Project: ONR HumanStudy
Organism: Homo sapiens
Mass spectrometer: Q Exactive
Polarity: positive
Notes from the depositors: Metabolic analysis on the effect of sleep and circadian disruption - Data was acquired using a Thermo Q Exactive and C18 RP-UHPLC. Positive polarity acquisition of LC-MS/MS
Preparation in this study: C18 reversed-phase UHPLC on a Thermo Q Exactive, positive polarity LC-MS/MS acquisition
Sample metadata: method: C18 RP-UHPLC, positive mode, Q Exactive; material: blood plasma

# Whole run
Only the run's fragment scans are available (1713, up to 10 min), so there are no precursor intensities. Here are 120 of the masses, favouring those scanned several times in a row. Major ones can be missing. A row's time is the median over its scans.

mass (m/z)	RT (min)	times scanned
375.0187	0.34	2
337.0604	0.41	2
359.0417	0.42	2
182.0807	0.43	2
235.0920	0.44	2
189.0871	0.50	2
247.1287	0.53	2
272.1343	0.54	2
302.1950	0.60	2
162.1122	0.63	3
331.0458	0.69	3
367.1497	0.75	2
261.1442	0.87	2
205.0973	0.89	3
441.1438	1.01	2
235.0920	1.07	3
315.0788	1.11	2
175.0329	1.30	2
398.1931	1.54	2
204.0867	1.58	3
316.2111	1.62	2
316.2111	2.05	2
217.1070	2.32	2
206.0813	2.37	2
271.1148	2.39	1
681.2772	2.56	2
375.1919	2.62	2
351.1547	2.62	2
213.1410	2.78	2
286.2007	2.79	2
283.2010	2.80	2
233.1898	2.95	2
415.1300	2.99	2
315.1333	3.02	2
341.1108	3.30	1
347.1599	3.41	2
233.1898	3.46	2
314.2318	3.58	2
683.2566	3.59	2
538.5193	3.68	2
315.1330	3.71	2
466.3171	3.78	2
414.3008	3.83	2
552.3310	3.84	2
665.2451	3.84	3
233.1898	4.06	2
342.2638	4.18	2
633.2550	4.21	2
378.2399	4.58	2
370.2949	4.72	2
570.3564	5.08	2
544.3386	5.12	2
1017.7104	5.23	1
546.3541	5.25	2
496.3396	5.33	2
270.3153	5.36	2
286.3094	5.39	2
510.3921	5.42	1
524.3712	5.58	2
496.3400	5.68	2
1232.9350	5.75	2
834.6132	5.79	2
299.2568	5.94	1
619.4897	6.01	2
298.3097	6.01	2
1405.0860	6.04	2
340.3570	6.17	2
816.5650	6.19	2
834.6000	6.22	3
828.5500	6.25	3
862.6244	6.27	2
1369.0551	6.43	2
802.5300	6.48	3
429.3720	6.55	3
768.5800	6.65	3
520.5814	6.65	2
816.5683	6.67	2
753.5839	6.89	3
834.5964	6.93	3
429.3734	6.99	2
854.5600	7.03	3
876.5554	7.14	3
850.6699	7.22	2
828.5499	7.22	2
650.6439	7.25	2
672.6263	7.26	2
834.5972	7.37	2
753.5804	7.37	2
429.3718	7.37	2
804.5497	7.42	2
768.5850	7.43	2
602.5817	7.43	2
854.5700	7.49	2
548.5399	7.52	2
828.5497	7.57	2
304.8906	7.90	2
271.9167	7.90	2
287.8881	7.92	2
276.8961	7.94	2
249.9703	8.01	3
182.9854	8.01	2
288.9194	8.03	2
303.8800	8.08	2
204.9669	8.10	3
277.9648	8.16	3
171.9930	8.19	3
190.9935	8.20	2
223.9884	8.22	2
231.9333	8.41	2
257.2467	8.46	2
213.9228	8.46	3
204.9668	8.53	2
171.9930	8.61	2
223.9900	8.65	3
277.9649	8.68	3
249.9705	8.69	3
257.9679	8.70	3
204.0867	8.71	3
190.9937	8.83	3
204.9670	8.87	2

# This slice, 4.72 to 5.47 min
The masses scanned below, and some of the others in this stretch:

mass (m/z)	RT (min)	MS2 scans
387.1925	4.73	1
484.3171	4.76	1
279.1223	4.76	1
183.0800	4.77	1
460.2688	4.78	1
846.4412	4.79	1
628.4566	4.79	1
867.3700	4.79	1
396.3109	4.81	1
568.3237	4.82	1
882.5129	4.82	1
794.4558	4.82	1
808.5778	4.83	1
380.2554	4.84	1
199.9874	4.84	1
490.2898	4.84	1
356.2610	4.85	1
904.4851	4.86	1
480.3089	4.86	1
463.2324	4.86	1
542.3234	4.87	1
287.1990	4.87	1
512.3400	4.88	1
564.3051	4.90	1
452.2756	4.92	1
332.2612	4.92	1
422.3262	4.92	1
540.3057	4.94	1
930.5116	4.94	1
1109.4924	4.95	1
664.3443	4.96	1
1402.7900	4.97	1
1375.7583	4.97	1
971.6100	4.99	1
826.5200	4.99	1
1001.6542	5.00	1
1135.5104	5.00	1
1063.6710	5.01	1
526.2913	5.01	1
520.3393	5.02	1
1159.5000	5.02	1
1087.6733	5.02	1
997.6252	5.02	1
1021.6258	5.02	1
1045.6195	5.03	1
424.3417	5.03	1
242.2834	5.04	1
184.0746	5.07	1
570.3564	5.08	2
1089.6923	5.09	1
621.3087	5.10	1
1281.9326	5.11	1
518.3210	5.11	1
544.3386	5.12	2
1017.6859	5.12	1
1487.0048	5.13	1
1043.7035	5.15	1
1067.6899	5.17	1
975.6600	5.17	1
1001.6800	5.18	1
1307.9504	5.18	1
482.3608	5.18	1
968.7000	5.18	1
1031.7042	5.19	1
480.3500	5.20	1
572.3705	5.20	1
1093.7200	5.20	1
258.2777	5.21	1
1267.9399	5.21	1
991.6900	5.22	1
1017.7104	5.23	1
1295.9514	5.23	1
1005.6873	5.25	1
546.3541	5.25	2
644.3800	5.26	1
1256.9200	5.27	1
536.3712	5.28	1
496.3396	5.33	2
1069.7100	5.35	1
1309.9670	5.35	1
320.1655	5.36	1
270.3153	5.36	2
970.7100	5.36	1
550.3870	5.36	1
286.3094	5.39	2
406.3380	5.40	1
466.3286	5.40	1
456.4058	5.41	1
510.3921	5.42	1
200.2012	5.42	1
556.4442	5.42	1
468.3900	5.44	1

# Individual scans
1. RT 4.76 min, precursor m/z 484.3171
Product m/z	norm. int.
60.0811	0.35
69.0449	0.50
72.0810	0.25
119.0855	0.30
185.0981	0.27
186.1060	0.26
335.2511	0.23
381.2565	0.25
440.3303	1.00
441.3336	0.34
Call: Small ions: 119.0855 C9H11+, 72.0810 C4H10N+, 69.0449 C3H5N2+, 60.0811 C3H10N+.

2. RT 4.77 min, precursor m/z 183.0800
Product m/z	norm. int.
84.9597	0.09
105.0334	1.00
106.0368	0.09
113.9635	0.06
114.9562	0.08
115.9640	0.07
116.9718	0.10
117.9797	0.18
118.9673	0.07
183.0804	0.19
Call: Likely Benzophenone, O=C(c1ccccc1)c1ccccc1 (C13H10O, [M+H]+). Estimated probability 0.77.
Fragment ions:
183.0804 precursor
105.0334 C7H5O+ benzoyl
Structure candidates for C13H10O [M+H]+, most likely first:
Benzophenone, O=C(c1ccccc1)c1ccccc1, p=77%
something else, p=23%

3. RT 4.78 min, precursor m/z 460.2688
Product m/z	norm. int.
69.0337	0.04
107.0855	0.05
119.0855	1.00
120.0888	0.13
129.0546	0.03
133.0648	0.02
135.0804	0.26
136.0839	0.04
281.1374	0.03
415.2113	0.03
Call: Small ions: 119.0855 C9H11+, 107.0855 C8H11+. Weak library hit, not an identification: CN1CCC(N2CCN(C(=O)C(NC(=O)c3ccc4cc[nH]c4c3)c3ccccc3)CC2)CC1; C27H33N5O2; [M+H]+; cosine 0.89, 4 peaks.

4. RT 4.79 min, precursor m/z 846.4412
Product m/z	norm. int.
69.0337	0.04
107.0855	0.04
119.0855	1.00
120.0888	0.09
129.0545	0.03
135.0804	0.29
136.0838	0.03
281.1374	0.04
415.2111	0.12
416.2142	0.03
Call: Ion formula probably C48H64NO12+. This ion alone may not settle the call. Estimated probability 0.69.
Fragment ions:
415.2111 C24H31O6+
281.1374 C15H21O5+
135.0804 C9H11O+
119.0855 C9H11+

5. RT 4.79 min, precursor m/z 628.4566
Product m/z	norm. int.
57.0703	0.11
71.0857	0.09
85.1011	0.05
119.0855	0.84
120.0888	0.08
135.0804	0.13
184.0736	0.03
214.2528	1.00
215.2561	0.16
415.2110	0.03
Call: Candidate ion formulas, none certain: C38H62NO6+, score 0.57. Under C38H62NO6+: assigned ions: 214.2528 C14H32N+, 135.0804 C9H11O+, 119.0855 C9H11+, 85.1011 C6H13+, 71.0857 C5H11+, 57.0703 C4H9+.

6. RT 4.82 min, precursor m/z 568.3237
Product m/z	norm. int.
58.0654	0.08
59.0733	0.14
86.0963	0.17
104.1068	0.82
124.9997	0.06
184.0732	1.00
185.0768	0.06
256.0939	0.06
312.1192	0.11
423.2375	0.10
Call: A weak lead: PC 18:1;O2, C26H50NO10P, [M+H]+. Estimated probability 0.66.
Fragment ions:
423.2375 C23H35O7+
312.1192 C11H23NO7P+
256.0939 C8H19NO6P+
184.0732 C5H15NO4P+
124.9997 C2H6O4P+
104.1068 C5H14NO+
86.0963 C5H12N+
58.0654 C3H8N+

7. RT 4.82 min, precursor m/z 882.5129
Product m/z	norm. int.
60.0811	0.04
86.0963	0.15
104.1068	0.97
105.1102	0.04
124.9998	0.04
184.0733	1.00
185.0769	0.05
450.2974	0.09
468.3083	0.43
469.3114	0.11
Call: Small ions: 104.1068 C5H14NO+, 86.0963 C5H12N+.

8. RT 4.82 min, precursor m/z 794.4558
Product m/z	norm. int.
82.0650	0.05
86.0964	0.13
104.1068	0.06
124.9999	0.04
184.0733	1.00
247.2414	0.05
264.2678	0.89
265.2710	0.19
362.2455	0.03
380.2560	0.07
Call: Small ions: 104.1068 C5H14NO+, 86.0964 C5H12N+.

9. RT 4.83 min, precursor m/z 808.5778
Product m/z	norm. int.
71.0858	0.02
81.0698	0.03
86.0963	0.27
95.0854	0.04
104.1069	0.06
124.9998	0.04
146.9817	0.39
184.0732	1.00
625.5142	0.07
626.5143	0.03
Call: Ion formula probably C44H84NNaO8P+. Estimated probability 0.52.
Fragment ions:
146.9817 C2H5NaO4P+
104.1069 C5H14NO+
86.0963 C5H12N+

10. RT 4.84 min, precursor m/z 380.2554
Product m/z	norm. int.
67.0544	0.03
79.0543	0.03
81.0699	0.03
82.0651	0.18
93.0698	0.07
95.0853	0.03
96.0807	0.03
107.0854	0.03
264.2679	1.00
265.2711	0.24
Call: Likely the lipid SPBP 18:1;O2 (C18H38NO5P, [M+H]+).

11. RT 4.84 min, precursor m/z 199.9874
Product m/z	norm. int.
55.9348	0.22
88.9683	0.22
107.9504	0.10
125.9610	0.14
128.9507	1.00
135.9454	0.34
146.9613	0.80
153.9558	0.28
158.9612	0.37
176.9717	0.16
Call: Likely inorganic or metal-containing ion. Estimated probability 0.80.

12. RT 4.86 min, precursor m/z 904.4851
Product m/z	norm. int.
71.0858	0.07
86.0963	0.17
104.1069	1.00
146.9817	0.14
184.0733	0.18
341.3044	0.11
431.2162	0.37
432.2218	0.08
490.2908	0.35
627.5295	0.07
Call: Small ions: 104.1069 C5H14NO+, 86.0963 C5H12N+, 71.0858 C5H11+.

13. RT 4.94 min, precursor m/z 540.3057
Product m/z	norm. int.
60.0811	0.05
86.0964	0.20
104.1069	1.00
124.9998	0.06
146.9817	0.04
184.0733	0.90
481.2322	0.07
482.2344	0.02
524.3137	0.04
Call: Ion formula probably C26H48NNaO7P+. Estimated probability 0.63.
Fragment ions:
481.2322 C23H39NaO7P+ (C3H9N lost)
146.9817 C2H5NaO4P+
104.1069 C5H14NO+
86.0964 C5H12N+
60.0811 C3H10N+

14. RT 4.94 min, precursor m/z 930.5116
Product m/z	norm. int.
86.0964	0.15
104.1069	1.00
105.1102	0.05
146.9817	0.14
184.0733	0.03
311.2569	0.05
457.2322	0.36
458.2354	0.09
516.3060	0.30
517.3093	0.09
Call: Small ions: 104.1069 C5H14NO+, 86.0964 C5H12N+.

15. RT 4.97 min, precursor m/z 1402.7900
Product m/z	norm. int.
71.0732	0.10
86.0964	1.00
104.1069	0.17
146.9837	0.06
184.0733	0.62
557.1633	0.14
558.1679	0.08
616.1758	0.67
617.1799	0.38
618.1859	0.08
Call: Small ions: 104.1069 C5H14NO+, 86.0964 C5H12N+.

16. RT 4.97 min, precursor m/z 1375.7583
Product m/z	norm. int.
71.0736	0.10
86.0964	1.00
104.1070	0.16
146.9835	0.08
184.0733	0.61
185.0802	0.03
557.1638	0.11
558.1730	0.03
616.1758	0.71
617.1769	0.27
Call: Small ions: 104.1070 C5H14NO+, 86.0964 C5H12N+.

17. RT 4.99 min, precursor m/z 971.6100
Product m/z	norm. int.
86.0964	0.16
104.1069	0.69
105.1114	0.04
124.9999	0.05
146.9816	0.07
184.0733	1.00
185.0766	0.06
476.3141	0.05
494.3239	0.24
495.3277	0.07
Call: Small ions: 104.1069 C5H14NO+, 86.0964 C5H12N+.

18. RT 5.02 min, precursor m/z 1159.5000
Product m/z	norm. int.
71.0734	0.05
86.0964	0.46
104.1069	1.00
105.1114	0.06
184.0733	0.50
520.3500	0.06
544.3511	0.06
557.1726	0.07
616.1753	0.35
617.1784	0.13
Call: Small ions: 104.1069 C5H14NO+, 86.0964 C5H12N+.

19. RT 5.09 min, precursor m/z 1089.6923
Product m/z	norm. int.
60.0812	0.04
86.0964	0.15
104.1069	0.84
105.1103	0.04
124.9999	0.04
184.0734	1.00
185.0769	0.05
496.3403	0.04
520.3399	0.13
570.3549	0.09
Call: Small ions: 104.1069 C5H14NO+, 86.0964 C5H12N+.

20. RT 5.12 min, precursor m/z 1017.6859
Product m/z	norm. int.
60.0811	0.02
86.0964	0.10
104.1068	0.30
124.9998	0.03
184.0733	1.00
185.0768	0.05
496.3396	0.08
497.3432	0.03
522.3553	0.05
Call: Small ions: 104.1068 C5H14NO+, 86.0964 C5H12N+.

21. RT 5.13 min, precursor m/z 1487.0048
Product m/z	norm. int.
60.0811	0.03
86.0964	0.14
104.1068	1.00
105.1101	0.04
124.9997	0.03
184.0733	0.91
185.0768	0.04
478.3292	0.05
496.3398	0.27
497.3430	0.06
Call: Small ions: 104.1068 C5H14NO+, 86.0964 C5H12N+.

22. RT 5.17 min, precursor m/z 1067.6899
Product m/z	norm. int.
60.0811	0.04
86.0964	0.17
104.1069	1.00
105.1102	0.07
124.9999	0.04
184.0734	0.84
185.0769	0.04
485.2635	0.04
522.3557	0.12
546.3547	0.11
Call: Composition C52H104N2NaO14P2+; not identified further. What was isolated is the M+2 isotope of that ion. Estimated probability 0.95.

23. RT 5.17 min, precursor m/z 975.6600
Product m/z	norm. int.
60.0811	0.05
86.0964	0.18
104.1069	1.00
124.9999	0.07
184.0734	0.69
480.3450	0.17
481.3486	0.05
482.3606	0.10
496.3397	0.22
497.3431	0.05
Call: Small ions: 104.1069 C5H14NO+, 86.0964 C5H12N+.

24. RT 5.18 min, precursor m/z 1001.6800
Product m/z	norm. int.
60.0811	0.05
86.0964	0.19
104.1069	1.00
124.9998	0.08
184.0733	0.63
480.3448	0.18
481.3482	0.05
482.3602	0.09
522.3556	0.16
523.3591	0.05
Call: Small ions: 104.1069 C5H14NO+, 86.0964 C5H12N+, 60.0811 C3H10N+.

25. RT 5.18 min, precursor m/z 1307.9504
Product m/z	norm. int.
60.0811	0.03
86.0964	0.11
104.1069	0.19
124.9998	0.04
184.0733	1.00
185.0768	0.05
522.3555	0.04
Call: Small ions: 104.1069 C5H14NO+, 86.0964 C5H12N+.

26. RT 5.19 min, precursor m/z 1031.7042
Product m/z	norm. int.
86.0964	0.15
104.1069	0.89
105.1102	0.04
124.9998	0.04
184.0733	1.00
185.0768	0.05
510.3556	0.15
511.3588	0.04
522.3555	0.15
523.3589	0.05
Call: Small ions: 104.1069 C5H14NO+, 86.0964 C5H12N+.

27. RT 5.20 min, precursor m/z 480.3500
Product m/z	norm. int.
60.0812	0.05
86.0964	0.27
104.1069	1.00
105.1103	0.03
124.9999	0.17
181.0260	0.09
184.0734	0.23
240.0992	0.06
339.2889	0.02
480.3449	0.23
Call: Small ions: 104.1069 C5H14NO+, 86.0964 C5H12N+, 60.0812 C3H10N+.

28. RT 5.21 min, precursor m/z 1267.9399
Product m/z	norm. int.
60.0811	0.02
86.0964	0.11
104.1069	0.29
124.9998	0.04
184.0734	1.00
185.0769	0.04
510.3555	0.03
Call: Small ions: 104.1069 C5H14NO+, 86.0964 C5H12N+.

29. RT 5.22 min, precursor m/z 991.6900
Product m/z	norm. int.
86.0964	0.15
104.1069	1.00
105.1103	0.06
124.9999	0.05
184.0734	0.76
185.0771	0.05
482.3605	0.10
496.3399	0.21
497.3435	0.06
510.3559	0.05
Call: Small ions: 104.1069 C5H14NO+, 86.0964 C5H12N+.

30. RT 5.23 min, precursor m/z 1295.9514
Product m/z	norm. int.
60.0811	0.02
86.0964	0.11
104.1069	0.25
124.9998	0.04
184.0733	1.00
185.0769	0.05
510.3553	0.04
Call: Small ions: 104.1069 C5H14NO+, 86.0964 C5H12N+.

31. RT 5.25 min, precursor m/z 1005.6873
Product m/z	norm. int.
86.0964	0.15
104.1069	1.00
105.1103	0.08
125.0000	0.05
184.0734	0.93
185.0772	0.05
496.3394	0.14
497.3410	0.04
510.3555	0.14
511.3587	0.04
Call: Small ions: 104.1069 C5H14NO+, 86.0964 C5H12N+.

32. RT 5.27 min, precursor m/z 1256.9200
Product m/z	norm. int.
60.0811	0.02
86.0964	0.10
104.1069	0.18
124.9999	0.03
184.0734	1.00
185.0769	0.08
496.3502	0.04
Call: Small ions: 104.1069 C5H14NO+, 86.0964 C5H12N+.

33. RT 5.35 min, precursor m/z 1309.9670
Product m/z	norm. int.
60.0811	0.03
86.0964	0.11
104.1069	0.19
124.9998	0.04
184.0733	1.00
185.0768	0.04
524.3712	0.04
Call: Small ions: 104.1069 C5H14NO+, 86.0964 C5H12N+.

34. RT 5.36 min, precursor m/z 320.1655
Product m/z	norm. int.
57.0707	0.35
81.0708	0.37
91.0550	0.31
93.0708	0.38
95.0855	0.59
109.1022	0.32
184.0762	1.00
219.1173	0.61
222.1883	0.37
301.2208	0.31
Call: Losses from the precursor: H3PO4 to 222.1883. Small ions: 95.0855 C7H11+, 91.0550 C7H7+, 81.0708 C6H9+, 57.0707 C4H9+.

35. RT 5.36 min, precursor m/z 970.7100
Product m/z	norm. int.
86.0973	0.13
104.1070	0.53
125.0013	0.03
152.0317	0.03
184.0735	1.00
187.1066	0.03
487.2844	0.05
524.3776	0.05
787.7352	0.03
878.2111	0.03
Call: Small ions: 104.1070 C5H14NO+, 86.0973 C5H12N+.

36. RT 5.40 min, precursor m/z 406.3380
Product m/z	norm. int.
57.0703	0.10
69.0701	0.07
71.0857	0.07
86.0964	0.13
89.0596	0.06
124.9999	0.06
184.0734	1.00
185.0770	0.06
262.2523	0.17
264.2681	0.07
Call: Small ions: 89.0596 C4H9O2+, 86.0964 C5H12N+, 71.0857 C5H11+, 69.0701 C5H9+, 57.0703 C4H9+.

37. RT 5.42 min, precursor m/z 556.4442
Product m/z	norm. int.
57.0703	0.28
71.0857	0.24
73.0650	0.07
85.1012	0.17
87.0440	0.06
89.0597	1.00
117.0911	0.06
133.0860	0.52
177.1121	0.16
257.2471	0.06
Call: Likely Octaethylene glycol monododecyl ether, CCCCCCCCCCCCOCCOCCOCCOCCOCCOCCOCCOCCO or a close isomer (C28H58O9, [M+NH4]+). Estimated probability 0.73.
Fragment ions:
257.2471 C16H33O2+
177.1121 C8H17O4+
133.0860 C6H13O3+
117.0911 C6H13O2+
89.0597 C4H9O2+
87.0440 C4H7O2+
85.1012 C6H13+
73.0650 C4H9O+
71.0857 C5H11+
57.0703 C4H9+

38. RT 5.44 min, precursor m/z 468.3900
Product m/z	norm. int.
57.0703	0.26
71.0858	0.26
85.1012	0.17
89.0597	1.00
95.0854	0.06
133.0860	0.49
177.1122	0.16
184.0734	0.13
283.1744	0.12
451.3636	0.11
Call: [M+NH4]+ of C24H50O7; a weak lead is Hexaethylene glycol monododecyl ether, CCCCCCCCCCCCOCCOCCOCCOCCOCCOCCO or something close to it. Estimated probability 0.55.
Fragment ions:
451.3636 C24H51O7+ (NH3 lost)
283.1744 C12H27O7+
95.0854 C7H11+
85.1012 C6H13+
71.0858 C5H11+
57.0703 C4H9+

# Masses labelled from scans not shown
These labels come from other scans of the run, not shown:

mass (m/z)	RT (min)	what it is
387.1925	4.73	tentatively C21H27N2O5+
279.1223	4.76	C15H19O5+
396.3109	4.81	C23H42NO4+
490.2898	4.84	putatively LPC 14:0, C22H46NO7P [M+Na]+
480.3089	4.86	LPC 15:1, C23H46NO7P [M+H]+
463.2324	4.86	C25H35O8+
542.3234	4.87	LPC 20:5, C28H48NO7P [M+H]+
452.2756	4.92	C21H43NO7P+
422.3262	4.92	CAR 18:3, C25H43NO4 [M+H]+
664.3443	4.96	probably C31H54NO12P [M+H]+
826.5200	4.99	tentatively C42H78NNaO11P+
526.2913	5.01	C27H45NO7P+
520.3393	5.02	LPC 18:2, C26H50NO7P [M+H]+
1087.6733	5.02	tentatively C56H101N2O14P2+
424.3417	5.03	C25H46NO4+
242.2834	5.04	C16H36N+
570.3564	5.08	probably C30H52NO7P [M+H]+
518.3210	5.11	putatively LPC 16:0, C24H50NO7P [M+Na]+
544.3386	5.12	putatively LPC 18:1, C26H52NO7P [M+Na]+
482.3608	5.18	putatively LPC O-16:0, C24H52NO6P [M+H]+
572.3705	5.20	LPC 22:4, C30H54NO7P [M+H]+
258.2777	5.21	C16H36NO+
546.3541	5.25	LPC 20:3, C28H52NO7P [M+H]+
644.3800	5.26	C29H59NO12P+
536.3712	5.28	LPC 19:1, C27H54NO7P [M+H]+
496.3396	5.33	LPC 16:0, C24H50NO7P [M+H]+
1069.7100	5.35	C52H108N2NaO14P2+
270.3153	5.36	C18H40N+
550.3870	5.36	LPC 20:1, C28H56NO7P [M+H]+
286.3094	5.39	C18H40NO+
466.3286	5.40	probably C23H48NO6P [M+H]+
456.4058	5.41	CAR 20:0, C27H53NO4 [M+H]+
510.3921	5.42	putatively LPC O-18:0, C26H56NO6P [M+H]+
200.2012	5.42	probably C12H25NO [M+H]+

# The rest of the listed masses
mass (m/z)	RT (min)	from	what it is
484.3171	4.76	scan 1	unlabelled
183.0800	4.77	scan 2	likely Benzophenone, C13H10O [M+H]+, usually a lab contaminant
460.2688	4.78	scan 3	unlabelled
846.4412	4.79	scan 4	tentatively C48H64NO12+
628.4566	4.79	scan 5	unlabelled
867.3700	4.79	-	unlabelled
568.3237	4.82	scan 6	tentatively PC 18:1;O2, C26H50NO10P [M+H]+
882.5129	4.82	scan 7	unlabelled
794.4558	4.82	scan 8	unlabelled
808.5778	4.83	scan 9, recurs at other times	tentatively C44H84NNaO8P+ (perhaps background, or a peak's tail)
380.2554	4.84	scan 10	likely SPBP 18:1;O2, C18H38NO5P [M+H]+
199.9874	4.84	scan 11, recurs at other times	probably an inorganic or metal-containing ion (perhaps background, or a peak's tail)
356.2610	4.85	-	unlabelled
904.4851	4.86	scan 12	unlabelled
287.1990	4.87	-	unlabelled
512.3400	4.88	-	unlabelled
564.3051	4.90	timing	probably [M+Na]+ of the molecule that gives 542.3234 (LPC 20:5)
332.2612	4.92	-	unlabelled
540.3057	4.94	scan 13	tentatively C26H48NNaO7P+
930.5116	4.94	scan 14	unlabelled
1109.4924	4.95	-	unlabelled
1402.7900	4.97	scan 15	unlabelled
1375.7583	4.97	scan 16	unlabelled
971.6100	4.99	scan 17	unlabelled
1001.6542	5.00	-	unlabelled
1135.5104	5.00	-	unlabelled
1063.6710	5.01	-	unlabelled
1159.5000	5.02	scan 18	unlabelled
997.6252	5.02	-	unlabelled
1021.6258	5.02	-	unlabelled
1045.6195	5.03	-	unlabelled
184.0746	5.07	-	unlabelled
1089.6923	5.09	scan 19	unlabelled
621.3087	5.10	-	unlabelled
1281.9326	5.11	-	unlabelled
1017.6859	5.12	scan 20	unlabelled
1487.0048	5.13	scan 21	unlabelled
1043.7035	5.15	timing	probably [2M+H]+ of the molecule that gives 544.3386 (putatively LPC 18:1)
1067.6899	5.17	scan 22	perhaps an isotope peak of C52H104N2NaO14P2+
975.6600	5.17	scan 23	unlabelled
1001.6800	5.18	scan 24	unlabelled
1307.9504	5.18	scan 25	unlabelled
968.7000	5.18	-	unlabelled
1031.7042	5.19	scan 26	unlabelled
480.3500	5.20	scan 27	unlabelled
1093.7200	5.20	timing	probably [2M+Na]+ of the molecule that gives 536.3712 (LPC 19:1)
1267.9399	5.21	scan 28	unlabelled
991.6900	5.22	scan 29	unlabelled
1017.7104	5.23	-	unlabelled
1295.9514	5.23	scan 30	unlabelled
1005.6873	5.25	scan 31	unlabelled
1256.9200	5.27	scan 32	unlabelled
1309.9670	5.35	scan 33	unlabelled
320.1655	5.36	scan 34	unlabelled
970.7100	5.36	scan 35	unlabelled
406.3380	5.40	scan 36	unlabelled
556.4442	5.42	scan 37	likely Octaethylene glycol monododecyl ether or an isomer, C28H58O9 [M+NH4]+, usually a lab contaminant
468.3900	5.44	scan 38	tentatively Hexaethylene glycol monododecyl ether or an isomer, C24H50O7 [M+NH4]+, usually a lab contaminant

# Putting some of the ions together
- At 4.87 min, 2 masses probably come from one molecule, LPC 20:5 (C28H48NO7P): 542.3234 [M+H]+ and 564.3051 [M+Na]+.
- At 5.12 min, 2 masses probably come from one molecule, putatively LPC 18:1 (C26H52NO7P): 544.3386 [M+Na]+ and 1043.7035 [2M+H]+.
- At 5.28 min, 2 masses probably come from one molecule, LPC 19:1 (C27H54NO7P): 536.3712 [M+H]+ and 1093.7200 [2M+Na]+.